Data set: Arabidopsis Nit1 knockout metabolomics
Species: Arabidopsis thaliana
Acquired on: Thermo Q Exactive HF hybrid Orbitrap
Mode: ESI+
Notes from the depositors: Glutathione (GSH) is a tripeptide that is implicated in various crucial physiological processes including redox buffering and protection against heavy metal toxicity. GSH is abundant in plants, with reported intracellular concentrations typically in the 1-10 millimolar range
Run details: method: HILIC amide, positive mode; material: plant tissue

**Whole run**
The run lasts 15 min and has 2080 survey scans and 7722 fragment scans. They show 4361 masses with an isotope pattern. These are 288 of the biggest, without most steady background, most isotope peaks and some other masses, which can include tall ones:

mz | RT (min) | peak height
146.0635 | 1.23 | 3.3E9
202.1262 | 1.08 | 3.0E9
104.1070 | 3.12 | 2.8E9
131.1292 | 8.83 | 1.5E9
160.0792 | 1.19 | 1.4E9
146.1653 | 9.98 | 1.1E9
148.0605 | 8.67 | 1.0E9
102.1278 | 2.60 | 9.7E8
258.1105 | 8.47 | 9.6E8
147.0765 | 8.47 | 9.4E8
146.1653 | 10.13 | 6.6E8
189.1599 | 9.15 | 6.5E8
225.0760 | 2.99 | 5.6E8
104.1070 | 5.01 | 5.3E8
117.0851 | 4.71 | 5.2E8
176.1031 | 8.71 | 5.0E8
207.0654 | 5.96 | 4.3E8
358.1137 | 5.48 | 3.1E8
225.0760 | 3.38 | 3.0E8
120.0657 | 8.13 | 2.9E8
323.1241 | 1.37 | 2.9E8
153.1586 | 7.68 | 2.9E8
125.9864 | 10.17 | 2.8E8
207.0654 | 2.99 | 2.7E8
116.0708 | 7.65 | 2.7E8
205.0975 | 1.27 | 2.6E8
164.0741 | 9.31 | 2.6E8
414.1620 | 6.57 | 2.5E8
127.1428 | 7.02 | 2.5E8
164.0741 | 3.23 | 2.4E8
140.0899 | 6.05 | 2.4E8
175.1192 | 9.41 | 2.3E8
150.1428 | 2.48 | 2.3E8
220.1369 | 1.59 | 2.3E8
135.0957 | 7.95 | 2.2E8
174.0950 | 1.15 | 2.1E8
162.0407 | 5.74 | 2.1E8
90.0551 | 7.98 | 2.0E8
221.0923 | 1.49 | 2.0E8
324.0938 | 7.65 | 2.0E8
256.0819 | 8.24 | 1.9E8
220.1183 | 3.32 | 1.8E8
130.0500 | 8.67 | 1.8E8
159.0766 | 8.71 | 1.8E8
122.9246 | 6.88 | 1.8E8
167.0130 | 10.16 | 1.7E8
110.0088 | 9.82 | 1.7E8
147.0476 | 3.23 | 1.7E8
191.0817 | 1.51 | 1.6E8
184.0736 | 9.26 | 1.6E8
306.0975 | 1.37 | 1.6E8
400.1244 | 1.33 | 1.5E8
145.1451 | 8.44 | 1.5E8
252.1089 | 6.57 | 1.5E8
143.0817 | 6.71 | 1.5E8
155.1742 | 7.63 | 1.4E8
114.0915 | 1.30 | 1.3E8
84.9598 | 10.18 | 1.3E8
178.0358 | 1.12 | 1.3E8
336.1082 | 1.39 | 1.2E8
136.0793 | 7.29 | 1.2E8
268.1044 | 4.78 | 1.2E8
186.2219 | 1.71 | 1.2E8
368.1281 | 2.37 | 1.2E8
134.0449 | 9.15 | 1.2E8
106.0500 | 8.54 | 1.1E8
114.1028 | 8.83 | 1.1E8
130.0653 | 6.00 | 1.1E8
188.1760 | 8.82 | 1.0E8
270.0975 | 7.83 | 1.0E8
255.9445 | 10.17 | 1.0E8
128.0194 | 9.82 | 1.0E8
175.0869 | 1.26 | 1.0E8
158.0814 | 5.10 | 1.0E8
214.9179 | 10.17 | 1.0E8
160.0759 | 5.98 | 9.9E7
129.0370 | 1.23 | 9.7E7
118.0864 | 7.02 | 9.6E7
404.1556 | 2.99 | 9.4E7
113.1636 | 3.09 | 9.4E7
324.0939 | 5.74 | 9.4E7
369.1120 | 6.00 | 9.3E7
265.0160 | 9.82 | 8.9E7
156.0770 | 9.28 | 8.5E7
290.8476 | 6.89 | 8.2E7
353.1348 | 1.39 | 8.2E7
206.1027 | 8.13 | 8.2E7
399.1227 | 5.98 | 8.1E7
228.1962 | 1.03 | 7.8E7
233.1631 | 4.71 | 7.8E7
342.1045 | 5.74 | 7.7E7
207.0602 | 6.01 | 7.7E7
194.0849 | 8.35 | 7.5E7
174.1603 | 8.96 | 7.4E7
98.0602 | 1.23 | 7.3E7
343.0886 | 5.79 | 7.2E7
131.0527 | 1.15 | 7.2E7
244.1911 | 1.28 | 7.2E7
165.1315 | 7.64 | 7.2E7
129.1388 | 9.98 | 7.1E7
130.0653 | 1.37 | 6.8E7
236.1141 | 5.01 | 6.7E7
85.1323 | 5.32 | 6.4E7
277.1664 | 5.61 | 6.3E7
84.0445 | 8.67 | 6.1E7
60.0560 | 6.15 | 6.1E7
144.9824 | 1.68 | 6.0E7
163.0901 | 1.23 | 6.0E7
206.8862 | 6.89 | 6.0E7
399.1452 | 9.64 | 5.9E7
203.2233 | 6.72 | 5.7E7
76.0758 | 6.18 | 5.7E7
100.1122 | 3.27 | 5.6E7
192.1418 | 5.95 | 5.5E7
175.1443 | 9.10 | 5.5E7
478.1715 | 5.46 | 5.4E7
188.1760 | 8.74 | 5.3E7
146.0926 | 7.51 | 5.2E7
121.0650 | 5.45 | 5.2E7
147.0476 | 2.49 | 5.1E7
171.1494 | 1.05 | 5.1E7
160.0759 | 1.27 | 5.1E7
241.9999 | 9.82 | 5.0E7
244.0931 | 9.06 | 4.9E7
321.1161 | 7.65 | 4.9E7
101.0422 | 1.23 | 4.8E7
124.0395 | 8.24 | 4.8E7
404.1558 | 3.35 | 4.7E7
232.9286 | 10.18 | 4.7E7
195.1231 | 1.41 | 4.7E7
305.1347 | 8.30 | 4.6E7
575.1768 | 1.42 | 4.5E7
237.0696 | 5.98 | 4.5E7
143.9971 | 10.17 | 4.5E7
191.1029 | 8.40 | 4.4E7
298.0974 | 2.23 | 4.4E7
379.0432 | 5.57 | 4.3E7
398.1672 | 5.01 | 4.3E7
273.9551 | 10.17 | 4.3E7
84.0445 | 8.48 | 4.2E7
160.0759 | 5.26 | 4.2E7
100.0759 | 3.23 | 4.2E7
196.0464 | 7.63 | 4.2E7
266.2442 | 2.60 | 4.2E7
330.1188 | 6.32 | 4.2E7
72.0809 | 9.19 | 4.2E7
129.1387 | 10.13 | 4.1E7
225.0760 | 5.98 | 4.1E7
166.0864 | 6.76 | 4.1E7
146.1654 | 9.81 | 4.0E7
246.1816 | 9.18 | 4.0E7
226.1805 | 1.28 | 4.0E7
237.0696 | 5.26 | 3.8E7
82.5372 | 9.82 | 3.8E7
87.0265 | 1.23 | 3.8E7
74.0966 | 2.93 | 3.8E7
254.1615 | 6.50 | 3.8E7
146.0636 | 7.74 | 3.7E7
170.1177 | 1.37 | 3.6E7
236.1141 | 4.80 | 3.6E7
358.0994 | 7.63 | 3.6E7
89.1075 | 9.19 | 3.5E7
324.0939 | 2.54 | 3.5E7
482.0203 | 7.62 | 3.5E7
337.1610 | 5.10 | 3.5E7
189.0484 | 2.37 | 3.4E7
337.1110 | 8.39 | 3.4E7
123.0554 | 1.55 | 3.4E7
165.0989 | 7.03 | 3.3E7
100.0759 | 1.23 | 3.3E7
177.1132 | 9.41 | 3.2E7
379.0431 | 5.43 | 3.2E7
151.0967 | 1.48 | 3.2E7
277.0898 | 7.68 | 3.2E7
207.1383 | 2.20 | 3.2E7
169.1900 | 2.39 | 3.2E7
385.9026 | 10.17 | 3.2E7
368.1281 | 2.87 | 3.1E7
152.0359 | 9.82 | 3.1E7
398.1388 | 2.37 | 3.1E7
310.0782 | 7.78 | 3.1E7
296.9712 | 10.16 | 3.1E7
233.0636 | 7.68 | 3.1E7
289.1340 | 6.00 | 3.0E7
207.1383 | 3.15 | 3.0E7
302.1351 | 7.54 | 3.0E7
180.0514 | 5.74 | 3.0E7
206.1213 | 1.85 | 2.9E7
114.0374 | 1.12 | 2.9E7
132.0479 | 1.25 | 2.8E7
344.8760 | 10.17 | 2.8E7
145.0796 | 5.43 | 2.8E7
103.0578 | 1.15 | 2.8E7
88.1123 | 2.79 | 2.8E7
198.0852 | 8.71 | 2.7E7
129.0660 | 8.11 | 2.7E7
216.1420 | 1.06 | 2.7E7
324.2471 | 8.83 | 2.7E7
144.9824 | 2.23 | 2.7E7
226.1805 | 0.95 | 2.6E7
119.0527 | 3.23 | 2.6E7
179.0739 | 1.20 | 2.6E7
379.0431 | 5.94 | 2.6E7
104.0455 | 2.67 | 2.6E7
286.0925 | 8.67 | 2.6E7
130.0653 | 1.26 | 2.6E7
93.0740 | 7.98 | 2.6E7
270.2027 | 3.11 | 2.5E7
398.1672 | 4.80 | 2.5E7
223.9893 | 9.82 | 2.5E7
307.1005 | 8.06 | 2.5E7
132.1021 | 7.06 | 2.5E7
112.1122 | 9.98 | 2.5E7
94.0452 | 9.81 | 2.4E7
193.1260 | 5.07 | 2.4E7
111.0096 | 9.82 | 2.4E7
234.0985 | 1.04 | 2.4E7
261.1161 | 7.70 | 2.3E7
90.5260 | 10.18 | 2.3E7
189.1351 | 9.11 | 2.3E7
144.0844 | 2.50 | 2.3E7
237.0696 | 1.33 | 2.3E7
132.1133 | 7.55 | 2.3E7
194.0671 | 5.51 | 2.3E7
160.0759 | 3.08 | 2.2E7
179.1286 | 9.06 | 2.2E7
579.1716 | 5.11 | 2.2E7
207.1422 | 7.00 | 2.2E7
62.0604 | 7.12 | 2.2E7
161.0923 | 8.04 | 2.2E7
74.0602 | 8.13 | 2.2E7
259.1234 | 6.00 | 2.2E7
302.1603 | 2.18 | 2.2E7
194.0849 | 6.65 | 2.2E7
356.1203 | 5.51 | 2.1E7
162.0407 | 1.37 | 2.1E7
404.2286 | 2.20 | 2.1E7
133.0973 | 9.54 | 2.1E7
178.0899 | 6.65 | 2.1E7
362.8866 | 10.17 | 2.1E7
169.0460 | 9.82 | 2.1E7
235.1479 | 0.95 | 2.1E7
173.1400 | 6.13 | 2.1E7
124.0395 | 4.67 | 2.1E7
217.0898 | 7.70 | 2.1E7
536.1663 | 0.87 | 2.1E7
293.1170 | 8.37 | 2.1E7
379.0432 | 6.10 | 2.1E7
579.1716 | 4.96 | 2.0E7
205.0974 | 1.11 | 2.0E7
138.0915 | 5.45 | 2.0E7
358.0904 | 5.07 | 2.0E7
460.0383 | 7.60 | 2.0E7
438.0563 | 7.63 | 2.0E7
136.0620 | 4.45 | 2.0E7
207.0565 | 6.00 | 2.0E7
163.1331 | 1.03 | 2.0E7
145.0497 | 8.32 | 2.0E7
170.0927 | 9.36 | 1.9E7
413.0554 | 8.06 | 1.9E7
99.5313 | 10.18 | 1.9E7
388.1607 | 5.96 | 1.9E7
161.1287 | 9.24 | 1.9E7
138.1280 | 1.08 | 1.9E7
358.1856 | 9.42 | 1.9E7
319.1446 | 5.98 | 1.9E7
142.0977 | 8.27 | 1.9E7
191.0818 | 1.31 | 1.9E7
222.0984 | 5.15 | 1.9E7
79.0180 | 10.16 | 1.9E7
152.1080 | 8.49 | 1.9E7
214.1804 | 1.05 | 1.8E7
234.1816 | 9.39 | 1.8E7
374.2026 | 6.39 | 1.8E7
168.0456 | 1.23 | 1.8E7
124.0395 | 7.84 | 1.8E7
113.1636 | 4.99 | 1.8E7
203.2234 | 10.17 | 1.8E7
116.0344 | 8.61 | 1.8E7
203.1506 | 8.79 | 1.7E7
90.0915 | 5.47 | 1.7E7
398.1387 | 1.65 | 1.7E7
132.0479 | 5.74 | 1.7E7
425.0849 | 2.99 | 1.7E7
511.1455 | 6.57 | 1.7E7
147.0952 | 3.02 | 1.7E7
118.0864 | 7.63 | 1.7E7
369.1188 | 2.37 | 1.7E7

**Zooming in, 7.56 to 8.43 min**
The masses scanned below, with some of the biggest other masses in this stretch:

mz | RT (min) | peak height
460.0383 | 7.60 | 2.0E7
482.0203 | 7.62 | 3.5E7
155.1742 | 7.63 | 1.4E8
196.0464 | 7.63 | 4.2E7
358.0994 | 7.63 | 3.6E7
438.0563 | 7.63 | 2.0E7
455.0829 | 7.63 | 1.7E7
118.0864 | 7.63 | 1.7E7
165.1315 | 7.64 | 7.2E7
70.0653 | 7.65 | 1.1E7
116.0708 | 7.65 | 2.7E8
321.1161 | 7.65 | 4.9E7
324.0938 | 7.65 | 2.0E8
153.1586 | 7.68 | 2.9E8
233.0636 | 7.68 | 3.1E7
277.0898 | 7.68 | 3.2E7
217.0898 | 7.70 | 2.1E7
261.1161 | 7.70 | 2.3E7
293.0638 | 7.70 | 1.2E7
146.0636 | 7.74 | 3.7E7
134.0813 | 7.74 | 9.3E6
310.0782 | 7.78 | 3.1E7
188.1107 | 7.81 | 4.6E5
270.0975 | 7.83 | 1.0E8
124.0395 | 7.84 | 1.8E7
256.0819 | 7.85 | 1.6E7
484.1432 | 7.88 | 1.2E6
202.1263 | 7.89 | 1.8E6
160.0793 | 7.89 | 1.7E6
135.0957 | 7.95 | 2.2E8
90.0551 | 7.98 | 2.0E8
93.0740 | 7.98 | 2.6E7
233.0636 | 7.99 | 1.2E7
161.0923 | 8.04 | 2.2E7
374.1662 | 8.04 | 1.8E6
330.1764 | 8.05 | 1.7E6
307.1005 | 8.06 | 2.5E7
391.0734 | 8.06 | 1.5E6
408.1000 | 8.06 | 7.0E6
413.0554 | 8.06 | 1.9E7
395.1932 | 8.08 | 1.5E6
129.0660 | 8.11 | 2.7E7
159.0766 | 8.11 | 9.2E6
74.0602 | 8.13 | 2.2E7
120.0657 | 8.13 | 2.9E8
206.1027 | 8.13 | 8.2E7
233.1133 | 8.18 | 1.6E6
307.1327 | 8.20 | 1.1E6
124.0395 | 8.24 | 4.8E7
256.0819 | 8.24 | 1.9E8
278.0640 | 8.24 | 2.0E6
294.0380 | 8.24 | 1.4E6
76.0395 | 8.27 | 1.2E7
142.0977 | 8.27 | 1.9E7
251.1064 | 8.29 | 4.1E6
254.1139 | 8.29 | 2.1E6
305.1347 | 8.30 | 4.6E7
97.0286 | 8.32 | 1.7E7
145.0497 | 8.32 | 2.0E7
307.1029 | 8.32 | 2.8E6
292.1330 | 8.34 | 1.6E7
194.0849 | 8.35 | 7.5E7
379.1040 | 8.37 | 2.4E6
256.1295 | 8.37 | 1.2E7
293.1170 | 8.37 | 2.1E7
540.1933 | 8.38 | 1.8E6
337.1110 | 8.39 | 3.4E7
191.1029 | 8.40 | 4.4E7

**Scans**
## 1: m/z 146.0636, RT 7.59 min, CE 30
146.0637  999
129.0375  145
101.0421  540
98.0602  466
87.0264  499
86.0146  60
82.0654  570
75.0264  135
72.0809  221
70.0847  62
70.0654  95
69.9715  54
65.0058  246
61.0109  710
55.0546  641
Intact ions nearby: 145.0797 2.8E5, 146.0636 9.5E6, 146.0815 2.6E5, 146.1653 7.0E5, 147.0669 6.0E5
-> The ion is C6H12NOS+. (p = 1.00). Class: Sulfoxides.
Peak assignments: 55.0546 C4H7+ (C2H5NOS lost); 61.0109 C2H5S+ (C4H7NO lost); 65.0058 CH5OS+ (C5H7N lost); 70.0654 C4H8N+ (C2H4OS lost); 72.0809 C4H10N+ (C2H2OS lost); 75.0264 C3H7S+ (C3H5NO lost); 82.0654 C5H8N+ (CH4OS lost); 87.0264 C4H7S+ (C2H5NO lost); 98.0602 C5H8NO+ (CH4S lost); 101.0421 C5H9S+ (CH3NO lost); 129.0375 C6H9OS+ (NH3 lost); 146.0637 precursor

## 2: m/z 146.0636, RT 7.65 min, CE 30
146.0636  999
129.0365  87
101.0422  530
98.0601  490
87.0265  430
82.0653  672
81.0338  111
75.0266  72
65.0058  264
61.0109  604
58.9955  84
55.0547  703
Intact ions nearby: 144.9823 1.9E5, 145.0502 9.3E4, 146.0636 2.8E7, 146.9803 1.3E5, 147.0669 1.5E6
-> The ion is C6H12NOS+. (p = 1.00). Class: Sulfoxides.
Peak assignments: 55.0547 C4H7+ (C2H5NOS lost); 58.9955 C2H3S+ (C4H9NO lost); 61.0109 C2H5S+ (C4H7NO lost); 65.0058 CH5OS+ (C5H7N lost); 75.0266 C3H7S+ (C3H5NO lost); 81.0338 C5H5O+; 82.0653 C5H8N+ (CH4OS lost); 87.0265 C4H7S+ (C2H5NO lost); 98.0601 C5H8NO+ (CH4S lost); 101.0422 C5H9S+ (CH3NO lost); 129.0365 C6H9OS+ (NH3 lost); 146.0636 precursor

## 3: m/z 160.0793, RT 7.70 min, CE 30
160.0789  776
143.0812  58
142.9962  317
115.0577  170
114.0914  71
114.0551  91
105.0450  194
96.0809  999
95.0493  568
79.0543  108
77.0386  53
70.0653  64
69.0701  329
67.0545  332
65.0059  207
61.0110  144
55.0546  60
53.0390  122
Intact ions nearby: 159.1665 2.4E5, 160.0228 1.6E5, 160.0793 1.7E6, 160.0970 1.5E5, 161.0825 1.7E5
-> The ion is C7H14NOS+. (p = 0.99).
Peak assignments: 53.0390 C4H5+ (C3H9NOS lost); 55.0546 C4H7+ (C3H7NOS lost); 61.0110 C2H5S+ (C5H9NO lost); 65.0059 CH5OS+ (C6H9N lost); 67.0545 C5H7+ (C2H7NOS lost); 69.0701 C5H9+ (C2H5NOS lost); 70.0653 C4H8N+ (C3H6OS lost); 77.0386 C6H5+; 79.0543 C6H7+; 95.0493 C6H7O+; 96.0809 C6H10N+ (CH4OS lost); 114.0914 C6H12NO+ (CH2S lost); 115.0577 C6H11S+ (CH3NO lost); 160.0789 precursor

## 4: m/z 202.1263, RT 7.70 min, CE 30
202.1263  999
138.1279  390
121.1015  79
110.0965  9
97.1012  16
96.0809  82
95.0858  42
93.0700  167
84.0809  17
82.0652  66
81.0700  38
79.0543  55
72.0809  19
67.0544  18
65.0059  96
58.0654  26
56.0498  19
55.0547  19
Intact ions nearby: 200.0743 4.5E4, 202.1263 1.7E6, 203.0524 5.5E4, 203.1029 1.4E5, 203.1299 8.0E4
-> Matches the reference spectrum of 9-methanesulfinylnonanenitrile. Formula C10H19NOS, ion [M+H]+, structure CS(=O)CCCCCCCCC#N. Belongs to Organosulfur compounds / Sulfoxides.
Peak assignments: 79.0543 C6H7+; 81.0700 C6H9+ (C4H11NOS lost); 82.0652 C5H8N+ (piece *CCCCC#N); 93.0700 C7H9+; 95.0858 C7H11+ (C3H9NOS lost); 96.0809 C6H10N+ (piece *CCCCCC#N); 121.1015 C9H13+; 138.1279 C9H16N+ (piece *CCCCCCCCC#N); 202.1263 precursor

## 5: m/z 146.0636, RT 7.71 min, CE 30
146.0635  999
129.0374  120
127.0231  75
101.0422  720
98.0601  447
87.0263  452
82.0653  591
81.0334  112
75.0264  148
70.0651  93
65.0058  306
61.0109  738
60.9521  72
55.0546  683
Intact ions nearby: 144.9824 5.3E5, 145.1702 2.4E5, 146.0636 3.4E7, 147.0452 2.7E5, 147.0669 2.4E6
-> The ion is C6H12NOS+. (p = 1.00). Class: Sulfoxides.
Peak assignments: 55.0546 C4H7+ (C2H5NOS lost); 61.0109 C2H5S+ (C4H7NO lost); 65.0058 CH5OS+ (C5H7N lost); 70.0651 C4H8N+ (C2H4OS lost); 75.0264 C3H7S+ (C3H5NO lost); 81.0334 C5H5O+; 82.0653 C5H8N+ (CH4OS lost); 87.0263 C4H7S+ (C2H5NO lost); 98.0601 C5H8NO+ (CH4S lost); 101.0422 C5H9S+ (CH3NO lost); 129.0374 C6H9OS+ (NH3 lost); 146.0635 precursor

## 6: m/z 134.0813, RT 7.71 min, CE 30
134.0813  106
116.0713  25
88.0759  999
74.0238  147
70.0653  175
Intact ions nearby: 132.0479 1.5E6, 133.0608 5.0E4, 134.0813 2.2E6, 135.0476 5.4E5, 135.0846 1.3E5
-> C5H12NO3+; most likely C5H11NO3 as [M+H]+. No structure assigned. (p = 1.00). Class: Carboxylic acids and derivatives.
Peak assignments: 70.0653 C4H8N+ (CH2O2 + H2O lost); 74.0238 C2H4NO2+ (C3H8O lost); 88.0759 C4H10NO+ (CH2O2 lost); 134.0813 precursor
Ranked candidates for C5H11NO3 [M+H]+: 2-amino-4-hydroxypentanoic acid, CC(O)CC(N)C(=O)O 14%; CCC(O)C(N)C(=O)O 4%; 2-Amino-4-hydroxy-3-methylbutanoic acid, CC(CO)C(N)C(=O)O 4%; NC(CCCO)C(=O)O 4%; something else 74%

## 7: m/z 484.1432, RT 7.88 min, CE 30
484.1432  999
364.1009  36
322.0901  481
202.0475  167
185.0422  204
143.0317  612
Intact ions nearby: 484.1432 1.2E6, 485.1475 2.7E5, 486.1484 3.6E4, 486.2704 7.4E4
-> C19H27NNaO12+; most likely C19H27NO12 as [M+Na]+. No structure assigned. (p = 0.99).
Peak assignments: 143.0317 C4H8NaO4+; 185.0422 C6H10NaO5+; 202.0475 C9H9NNaO3+; 322.0901 C13H17NNaO7+ (C6H10O5 lost); 364.1009 C15H19NNaO8+ (C4H8O4 lost); 484.1432 precursor

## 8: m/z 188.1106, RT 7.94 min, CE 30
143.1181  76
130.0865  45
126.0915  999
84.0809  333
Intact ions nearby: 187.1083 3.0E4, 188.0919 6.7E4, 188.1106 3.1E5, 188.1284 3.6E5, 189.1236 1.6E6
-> Tentatively Molinate, CCSC(=O)N1CCCCCC1 or a related isomer (C9H17NOS, [M+H]+). (p = 0.52) The spectrum may be mixed.
Peak assignments: 84.0809 C5H10N+ (C4H8OS lost); 126.0915 C7H12NO+ (C2H6S lost)
Ranked candidates for C9H17NOS [M+H]+: Molinate, CCSC(=O)N1CCCCCC1 48%; something else 52%

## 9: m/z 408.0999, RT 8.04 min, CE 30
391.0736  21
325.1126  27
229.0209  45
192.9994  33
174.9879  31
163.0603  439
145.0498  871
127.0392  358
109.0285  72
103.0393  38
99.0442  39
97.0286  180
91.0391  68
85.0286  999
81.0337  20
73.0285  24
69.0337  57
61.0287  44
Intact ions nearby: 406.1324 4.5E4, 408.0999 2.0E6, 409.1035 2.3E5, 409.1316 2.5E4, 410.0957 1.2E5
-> C12H26NO10S2+; most likely C12H22O10S2 as [M+NH4]+. No structure assigned. (p = 0.98). Class: Organooxygen compounds.
Peak assignments: 61.0287 C2H5O2+; 69.0337 C4H5O+; 85.0286 C4H5O2+; 91.0391 C3H7O3+; 97.0286 C5H5O2+; 109.0285 C6H5O2+; 127.0392 C6H7O3+; 145.0498 C6H9O4+; 229.0209 C6H13O5S2+ (C6H13NO5 lost)
Ranked candidates for C12H22O10S2 [M+NH4]+: OCC1OC(SSC2OC(CO)C(O)C(O)C2O)C(O)C(O)C1O 34%; OCC1OC(OC2C(CO)OC(SS)C(O)C2O)C(O)C(O)C1O (in silico) 4%; OCC1OC(OC2C(SS)OC(CO)C(O)C2O)C(O)C(O)C1O (in silico) 3%; something else 59%

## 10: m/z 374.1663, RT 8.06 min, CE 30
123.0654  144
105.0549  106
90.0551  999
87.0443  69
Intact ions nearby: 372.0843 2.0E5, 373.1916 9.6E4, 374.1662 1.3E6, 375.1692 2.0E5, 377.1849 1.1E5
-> Formula only (level 4): ion C13H28NO11+; adduct uncertain.
Peak assignments: 87.0443 C4H7O2+; 105.0549 C4H9O3+; 123.0654 C4H11O4+

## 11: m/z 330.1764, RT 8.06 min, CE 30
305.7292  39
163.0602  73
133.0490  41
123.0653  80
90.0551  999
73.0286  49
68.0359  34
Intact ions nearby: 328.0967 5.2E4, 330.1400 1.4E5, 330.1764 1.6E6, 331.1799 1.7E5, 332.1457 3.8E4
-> The ion is best explained as C12H28NO9+.
Peak assignments: 73.0286 C3H5O2+; 123.0653 C4H11O4+; 133.0490 C5H9O4+; 163.0602 C6H11O5+

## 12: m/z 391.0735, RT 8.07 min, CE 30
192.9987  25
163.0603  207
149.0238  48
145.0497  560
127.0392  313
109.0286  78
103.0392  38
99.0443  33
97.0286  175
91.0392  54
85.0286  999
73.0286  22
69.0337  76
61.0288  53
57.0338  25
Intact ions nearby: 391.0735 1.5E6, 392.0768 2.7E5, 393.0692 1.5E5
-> Comes out with scan 9, and together they fit one molecule, C12H22O10S2, as [M+NH4]+ there and [M+H]+ here. Tentatively OCC1OC(SSC2OC(CO)C(O)C(O)C2O)C(O)C(O)C1O (C12H22O10S2, [M+H]+). (p = 0.66).
Peak assignments: 61.0288 C2H5O2+; 69.0337 C4H5O+; 85.0286 C4H5O2+; 91.0392 C3H7O3+; 97.0286 C5H5O2+; 109.0286 C6H5O2+; 127.0392 C6H7O3+; 145.0497 C6H9O4+; 149.0238 C8H5O3+
Ranked candidates for C12H22O10S2 [M+H]+: OCC1OC(SSC2OC(CO)C(O)C(O)C2O)C(O)C(O)C1O 66%; something else 34%

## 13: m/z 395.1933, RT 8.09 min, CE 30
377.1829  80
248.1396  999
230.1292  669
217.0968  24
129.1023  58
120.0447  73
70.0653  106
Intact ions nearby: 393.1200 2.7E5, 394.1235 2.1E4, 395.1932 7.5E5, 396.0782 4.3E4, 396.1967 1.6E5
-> C18H27N4O6+; most likely C18H26N4O6 as [M+H]+. No structure assigned. (p = 0.98). Class: Carboxylic acids and derivatives.
Peak assignments: 70.0653 C4H8N+; 120.0447 C7H6NO+; 129.1023 C6H13N2O+; 230.1292 C13H16N3O+ (C5H11NO5 lost); 248.1396 C13H18N3O2+ (C5H9NO4 lost); 377.1829 C18H25N4O5+ (H2O lost)

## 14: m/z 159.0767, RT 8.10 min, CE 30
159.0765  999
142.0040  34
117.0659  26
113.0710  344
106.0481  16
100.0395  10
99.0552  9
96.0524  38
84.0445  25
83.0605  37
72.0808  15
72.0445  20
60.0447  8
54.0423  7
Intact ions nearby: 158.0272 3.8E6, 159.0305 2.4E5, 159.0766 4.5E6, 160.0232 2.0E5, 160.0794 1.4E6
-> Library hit: 5-hydroxyectoine; C6H10N2O3; [M+H]+; CC1=NC(C(=O)O)C(O)CN1. Compound class: Carboxylic acids and derivatives.
Peak assignments: 60.0447 C2H6NO+ (C4H5NO2 lost); 72.0445 C3H6NO+ (C3H5NO2 lost); 83.0605 C4H7N2+ (C2H4O3 lost); 84.0445 C4H6NO+ (C2H5NO2 lost); 99.0552 C4H7N2O+ (C2H4O2 lost); 100.0395 C4H6NO2+ (C2H5NO lost); 113.0710 C5H9N2O+ (CH2O2 lost); 117.0659 C4H9N2O2+ (C2H2O lost); 159.0765 precursor

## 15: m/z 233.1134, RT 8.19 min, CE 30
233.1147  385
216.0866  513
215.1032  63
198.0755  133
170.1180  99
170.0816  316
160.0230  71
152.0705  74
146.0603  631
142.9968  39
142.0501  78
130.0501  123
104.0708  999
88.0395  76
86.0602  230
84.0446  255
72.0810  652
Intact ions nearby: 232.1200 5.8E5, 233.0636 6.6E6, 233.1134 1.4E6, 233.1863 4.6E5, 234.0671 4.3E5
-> C9H17N2O5+; most likely C9H16N2O5 as [M+H]+. No structure assigned. (p = 0.97). Class: Carboxylic acids and derivatives.
Peak assignments: 72.0810 C4H10N+ (C5H7NO5 lost); 84.0446 C4H6NO+ (C5H11NO4 lost); 86.0602 C4H8NO+ (C5H9NO4 lost); 88.0395 C3H6NO2+ (C6H11NO3 lost); 104.0708 C4H10NO2+ (C5H7NO3 lost); 130.0501 C5H8NO3+ (C4H9NO2 lost); 142.0501 C6H8NO3+ (C3H9NO2 lost); 152.0705 C8H10NO2+; 170.0816 C8H12NO3+ (CH5NO2 lost); 198.0755 C9H12NO4+ (H2O + NH3 lost); 215.1032 C9H15N2O4+ (H2O lost); 216.0866 C9H14NO5+ (NH3 lost); 233.1147 precursor
Ranked candidates for C9H16N2O5 [M+H]+: gamma-Glutamyl-GABA, NC(CCC(=O)NCCCC(=O)O)C(=O)O 34%; something else 66%

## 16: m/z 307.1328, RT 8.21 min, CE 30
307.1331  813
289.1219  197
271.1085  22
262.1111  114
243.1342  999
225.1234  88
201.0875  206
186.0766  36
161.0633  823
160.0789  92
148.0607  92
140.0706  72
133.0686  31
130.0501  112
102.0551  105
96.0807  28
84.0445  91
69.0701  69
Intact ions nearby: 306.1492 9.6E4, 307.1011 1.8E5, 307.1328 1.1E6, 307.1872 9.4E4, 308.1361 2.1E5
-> Ion formula probably C12H23N2O5S+. (p = 0.84).
Peak assignments: 69.0701 C5H9+; 84.0445 C4H6NO+; 102.0551 C4H8NO2+; 130.0501 C5H8NO3+ (C7H15NO2S lost); 140.0706 C7H10NO2+ (C5H13NO3S lost); 148.0607 C5H10NO4+ (C7H13NOS lost); 160.0789 C7H14NOS+ (C5H9NO4 lost); 161.0633 C7H13O2S+ (C5H10N2O3 lost); 201.0875 C8H13N2O4+ (C4H10OS lost); 225.1234 C11H17N2O3+; 243.1342 C11H19N2O4+ (CH4OS lost); 262.1111 C11H20NO4S+ (CH3NO lost); 289.1219 C12H21N2O4S+ (H2O lost); 307.1331 precursor

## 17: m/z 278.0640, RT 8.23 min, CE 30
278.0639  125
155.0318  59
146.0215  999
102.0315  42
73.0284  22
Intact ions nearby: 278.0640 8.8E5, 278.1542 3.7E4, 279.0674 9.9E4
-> C11H13NNaO6+; most likely C11H13NO6 as [M+Na]+. No structure assigned. (p = 0.97).
Peak assignments: 102.0315 C5H5NNa+ (C6H8O6 lost); 146.0215 C6H5NNaO2+ (C5H8O4 lost); 155.0318 C5H8NaO4+ (C6H5NO2 lost); 278.0639 precursor
Ranked candidates for C11H13NO6 [M+Na]+: ribosylnicotinic acid, O=C([O-])c1ccc[n+](C2OC(CO)C(O)C2O)c1 12%; O=C(OC1OCC(O)C(O)C1O)c1ccccn1 (in silico) 11%; O=C(OC1OC(CO)C(O)C1O)c1cccnc1 6%; O=C([O-])c1ccc[n+](C2OCC(O)C(O)C2O)c1 6%; something else 65%

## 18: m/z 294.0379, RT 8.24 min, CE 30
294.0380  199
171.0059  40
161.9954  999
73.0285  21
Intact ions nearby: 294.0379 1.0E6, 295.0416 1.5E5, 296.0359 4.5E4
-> Comes out with scan 17, and together they fit one molecule, C11H13NO6, as [M+Na]+ there and [M+K]+ here. The ion is then C11H13KNO6+.
Peak assignments: 161.9954 C6H5KNO2+ (C5H8O4 lost); 171.0059 C5H8KO4+ (C6H5NO2 lost); 294.0380 precursor

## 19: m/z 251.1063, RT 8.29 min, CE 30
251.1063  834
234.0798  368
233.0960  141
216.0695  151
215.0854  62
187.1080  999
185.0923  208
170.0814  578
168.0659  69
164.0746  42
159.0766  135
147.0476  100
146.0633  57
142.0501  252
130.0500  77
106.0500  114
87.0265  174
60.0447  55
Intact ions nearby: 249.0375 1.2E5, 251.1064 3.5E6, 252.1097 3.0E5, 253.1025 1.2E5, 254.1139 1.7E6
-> C9H19N2O4S+; most likely C9H18N2O4S as [M+H]+. No structure assigned. (p = 0.96). Class: Carboxylic acids and derivatives.
Peak assignments: 60.0447 C2H6NO+ (C7H13NO3S lost); 87.0265 C4H7S+ (C5H12N2O4 lost); 106.0500 C3H8NO3+ (C6H11NOS lost); 130.0500 C5H8NO3+ (C4H11NOS lost); 142.0501 C6H8NO3+; 146.0633 C6H12NOS+ (C3H7NO3 lost); 147.0476 C6H11O2S+ (C3H8N2O2 lost); 159.0766 C6H11N2O3+ (C3H8OS lost); 164.0746 C6H14NO2S+ (C3H5NO2 lost); 168.0659 C8H10NO3+; 170.0814 C8H12NO3+; 185.0923 C8H13N2O3+; 187.1080 C8H15N2O3+ (CH4OS lost); 215.0854 C9H15N2O2S+ (2 H2O lost); 216.0695 C9H14NO3S+ (H2O + NH3 lost); 233.0960 C9H17N2O3S+ (H2O lost); 234.0798 C9H16NO4S+ (NH3 lost); 251.1063 precursor

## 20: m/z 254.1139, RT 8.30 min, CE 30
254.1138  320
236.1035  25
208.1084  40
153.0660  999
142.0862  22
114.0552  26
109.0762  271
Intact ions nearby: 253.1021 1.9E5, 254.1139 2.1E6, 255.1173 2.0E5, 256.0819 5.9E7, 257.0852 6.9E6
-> C11H16N3O4+; most likely C11H15N3O4 as [M+H]+. No structure assigned. (p = 0.81). Class: Carboxylic acids and derivatives.
Peak assignments: 109.0762 C6H9N2+ (C5H7NO4 lost); 153.0660 C7H9N2O2+ (C4H7NO2 lost); 208.1084 C10H14N3O2+ (CH2O2 lost); 254.1138 precursor

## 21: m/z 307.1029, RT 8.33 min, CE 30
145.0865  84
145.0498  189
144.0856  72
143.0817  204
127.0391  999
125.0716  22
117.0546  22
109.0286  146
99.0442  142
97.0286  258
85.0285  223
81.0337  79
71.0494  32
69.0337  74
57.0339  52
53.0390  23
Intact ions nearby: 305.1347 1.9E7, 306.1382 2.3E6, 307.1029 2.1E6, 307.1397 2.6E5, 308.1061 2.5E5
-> The ion is C12H19O9+. (p = 1.00).
Peak assignments: 57.0339 C3H5O+; 69.0337 C4H5O+; 81.0337 C5H5O+; 85.0285 C4H5O2+; 97.0286 C5H5O2+; 99.0442 C5H7O2+; 109.0286 C6H5O2+ (C6H14O7 lost); 127.0391 C6H7O3+ (C6H12O6 lost); 145.0498 C6H9O4+ (C6H10O5 lost); 145.0865 C7H13O3+ (C5H6O6 lost)

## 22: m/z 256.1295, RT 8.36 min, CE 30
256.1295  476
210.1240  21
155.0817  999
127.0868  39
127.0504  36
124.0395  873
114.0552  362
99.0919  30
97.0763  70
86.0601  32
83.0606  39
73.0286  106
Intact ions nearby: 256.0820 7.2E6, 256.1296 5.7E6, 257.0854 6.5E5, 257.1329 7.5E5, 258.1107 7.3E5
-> The ion is C11H18N3O4+. (p = 0.96). Class: Carboxylic acids and derivatives.
Peak assignments: 73.0286 C3H5O2+ (C8H13N3O2 lost); 97.0763 C5H9N2+ (C6H9NO4 lost); 114.0552 C5H8NO2+ (C6H10N2O2 lost); 124.0395 C6H6NO2+ (C5H12N2O2 lost); 155.0817 C7H11N2O2+ (C4H7NO2 lost); 256.1295 precursor

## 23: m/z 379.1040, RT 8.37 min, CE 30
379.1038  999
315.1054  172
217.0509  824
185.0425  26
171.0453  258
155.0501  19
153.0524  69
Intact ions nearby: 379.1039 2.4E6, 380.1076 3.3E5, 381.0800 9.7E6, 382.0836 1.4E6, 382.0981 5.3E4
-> C13H24NaO9S+; most likely C13H24O9S as [M+Na]+. No structure assigned. (p = 0.98).
Peak assignments: 153.0524 C6H10NaO3+; 217.0509 C7H14NaO4S+ (C6H10O5 lost); 315.1054 C12H20NaO8+ (CH4OS lost); 379.1038 precursor

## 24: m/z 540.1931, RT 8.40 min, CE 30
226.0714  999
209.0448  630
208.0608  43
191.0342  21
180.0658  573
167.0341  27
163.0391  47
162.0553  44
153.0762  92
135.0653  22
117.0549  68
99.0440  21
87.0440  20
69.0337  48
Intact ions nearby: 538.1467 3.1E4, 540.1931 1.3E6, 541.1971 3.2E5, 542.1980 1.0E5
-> The ion is C21H34NO15+. (p = 0.96).
Peak assignments: 69.0337 C4H5O+; 117.0549 C5H9O3+; 153.0762 C5H13O5+; 162.0553 C9H8NO2+; 163.0391 C9H7O3+; 180.0658 C9H10NO3+; 208.0608 C10H10NO4+; 209.0448 C10H9O5+; 226.0714 C10H12NO5+

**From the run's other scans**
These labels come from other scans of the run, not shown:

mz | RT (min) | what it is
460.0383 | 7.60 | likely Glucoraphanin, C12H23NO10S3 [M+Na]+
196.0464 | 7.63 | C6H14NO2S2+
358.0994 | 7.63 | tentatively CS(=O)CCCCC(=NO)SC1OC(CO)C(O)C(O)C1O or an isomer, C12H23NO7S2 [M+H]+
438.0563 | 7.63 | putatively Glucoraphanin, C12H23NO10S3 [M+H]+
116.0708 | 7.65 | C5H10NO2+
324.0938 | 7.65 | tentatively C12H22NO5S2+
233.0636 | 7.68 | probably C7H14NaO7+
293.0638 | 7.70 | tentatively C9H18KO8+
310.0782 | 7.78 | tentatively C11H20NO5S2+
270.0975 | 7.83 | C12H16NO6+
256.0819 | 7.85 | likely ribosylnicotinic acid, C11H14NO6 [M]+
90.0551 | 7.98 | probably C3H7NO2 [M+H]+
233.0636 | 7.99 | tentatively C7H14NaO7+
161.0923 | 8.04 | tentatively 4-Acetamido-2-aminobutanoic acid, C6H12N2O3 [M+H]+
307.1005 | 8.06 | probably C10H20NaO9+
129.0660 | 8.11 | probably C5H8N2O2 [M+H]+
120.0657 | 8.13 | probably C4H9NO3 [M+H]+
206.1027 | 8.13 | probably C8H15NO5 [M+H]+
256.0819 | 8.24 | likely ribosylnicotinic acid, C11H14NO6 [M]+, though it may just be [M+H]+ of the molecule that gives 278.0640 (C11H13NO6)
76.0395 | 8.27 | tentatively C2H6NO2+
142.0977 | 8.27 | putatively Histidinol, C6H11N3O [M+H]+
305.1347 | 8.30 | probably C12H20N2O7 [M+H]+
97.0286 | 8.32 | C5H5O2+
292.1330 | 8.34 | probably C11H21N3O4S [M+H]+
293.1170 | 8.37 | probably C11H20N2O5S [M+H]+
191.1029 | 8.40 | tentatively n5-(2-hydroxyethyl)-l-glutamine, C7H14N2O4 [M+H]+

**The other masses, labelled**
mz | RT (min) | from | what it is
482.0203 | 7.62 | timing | probably [M+2Na-H]+ of the molecule that gives 460.0383 (likely Glucoraphanin)
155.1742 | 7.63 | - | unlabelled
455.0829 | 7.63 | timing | probably [M+NH4]+ of the molecule that gives 438.0563 (putatively Glucoraphanin)
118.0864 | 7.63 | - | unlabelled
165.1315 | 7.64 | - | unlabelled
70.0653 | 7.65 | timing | probably an in-source fragment of the molecule that gives 146.0636 (C6H12NOS+)
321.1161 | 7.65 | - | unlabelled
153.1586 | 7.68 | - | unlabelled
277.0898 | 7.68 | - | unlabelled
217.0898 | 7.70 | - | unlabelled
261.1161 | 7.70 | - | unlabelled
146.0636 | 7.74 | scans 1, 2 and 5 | C6H12NOS+
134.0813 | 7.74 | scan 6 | probably C5H11NO3 [M+H]+
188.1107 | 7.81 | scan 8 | tentatively Molinate or an isomer, C9H17NOS [M+H]+ (the spectrum may be mixed)
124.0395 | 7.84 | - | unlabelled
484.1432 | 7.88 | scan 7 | probably C19H27NO12 [M+Na]+
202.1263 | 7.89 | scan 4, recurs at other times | putatively 9-methanesulfinylnonanenitrile, C10H19NOS [M+H]+ (perhaps background, or a peak's tail)
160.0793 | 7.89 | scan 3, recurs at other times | C7H14NOS+ (perhaps background, or a peak's tail)
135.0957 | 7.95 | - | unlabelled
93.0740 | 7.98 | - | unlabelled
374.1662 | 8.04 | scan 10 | C13H28NO11+
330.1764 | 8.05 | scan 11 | C12H28NO9+
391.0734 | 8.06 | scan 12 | tentatively OCC1OC(SSC2OC(CO)C(O)C(O)C2O)C(O)C(O)C1O, C12H22O10S2 [M+H]+
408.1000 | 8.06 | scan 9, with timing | probably [M+NH4]+ of the molecule that gives 391.0734 (tentatively OCC1OC(SSC2OC(CO)C(O)C(O)C2O)C(O)C(O)C1O)
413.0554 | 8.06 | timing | probably [M+Na]+ of the molecule that gives 391.0734 (tentatively OCC1OC(SSC2OC(CO)C(O)C(O)C2O)C(O)C(O)C1O)
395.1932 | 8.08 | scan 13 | probably C18H26N4O6 [M+H]+
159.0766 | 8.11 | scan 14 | putatively 5-hydroxyectoine, C6H10N2O3 [M+H]+
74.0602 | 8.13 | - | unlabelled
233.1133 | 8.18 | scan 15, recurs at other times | probably C9H16N2O5 [M+H]+ (perhaps background, or a peak's tail)
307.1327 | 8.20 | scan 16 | tentatively C12H23N2O5S+
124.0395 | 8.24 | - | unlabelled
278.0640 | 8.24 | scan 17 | probably C11H13NO6 [M+Na]+
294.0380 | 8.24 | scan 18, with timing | probably [M+K]+ of the molecule that gives 278.0640 (C11H13NO6)
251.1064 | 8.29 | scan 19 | probably C9H18N2O4S [M+H]+
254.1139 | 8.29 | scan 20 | probably C11H15N3O4 [M+H]+
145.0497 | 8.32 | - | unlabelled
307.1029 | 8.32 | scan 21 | C12H19O9+
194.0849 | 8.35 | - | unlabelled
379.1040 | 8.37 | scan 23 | probably C13H24O9S [M+Na]+
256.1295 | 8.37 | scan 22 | C11H18N3O4+
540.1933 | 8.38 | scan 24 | C21H34NO15+
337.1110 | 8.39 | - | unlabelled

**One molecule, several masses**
- At 7.60 min, 2 masses probably come from one molecule, likely Glucoraphanin (C12H23NO10S3): 460.0383 [M+Na]+ and 482.0203 [M+2Na-H]+.
- At 7.63 min, 2 masses probably come from one molecule, putatively Glucoraphanin (C12H23NO10S3): 438.0563 [M+H]+ and 455.0829 [M+NH4]+.
- At 8.06 min, 3 masses probably come from one molecule, tentatively OCC1OC(SSC2OC(CO)C(O)C(O)C2O)C(O)C(O)C1O (C12H22O10S2): 391.0734 [M+H]+, 413.0554 [M+Na]+ and 408.1000 [M+NH4]+.
- At 8.24 min, 2 masses probably come from one molecule, C11H13NO6: 278.0640 [M+Na]+ and 294.0380 [M+K]+.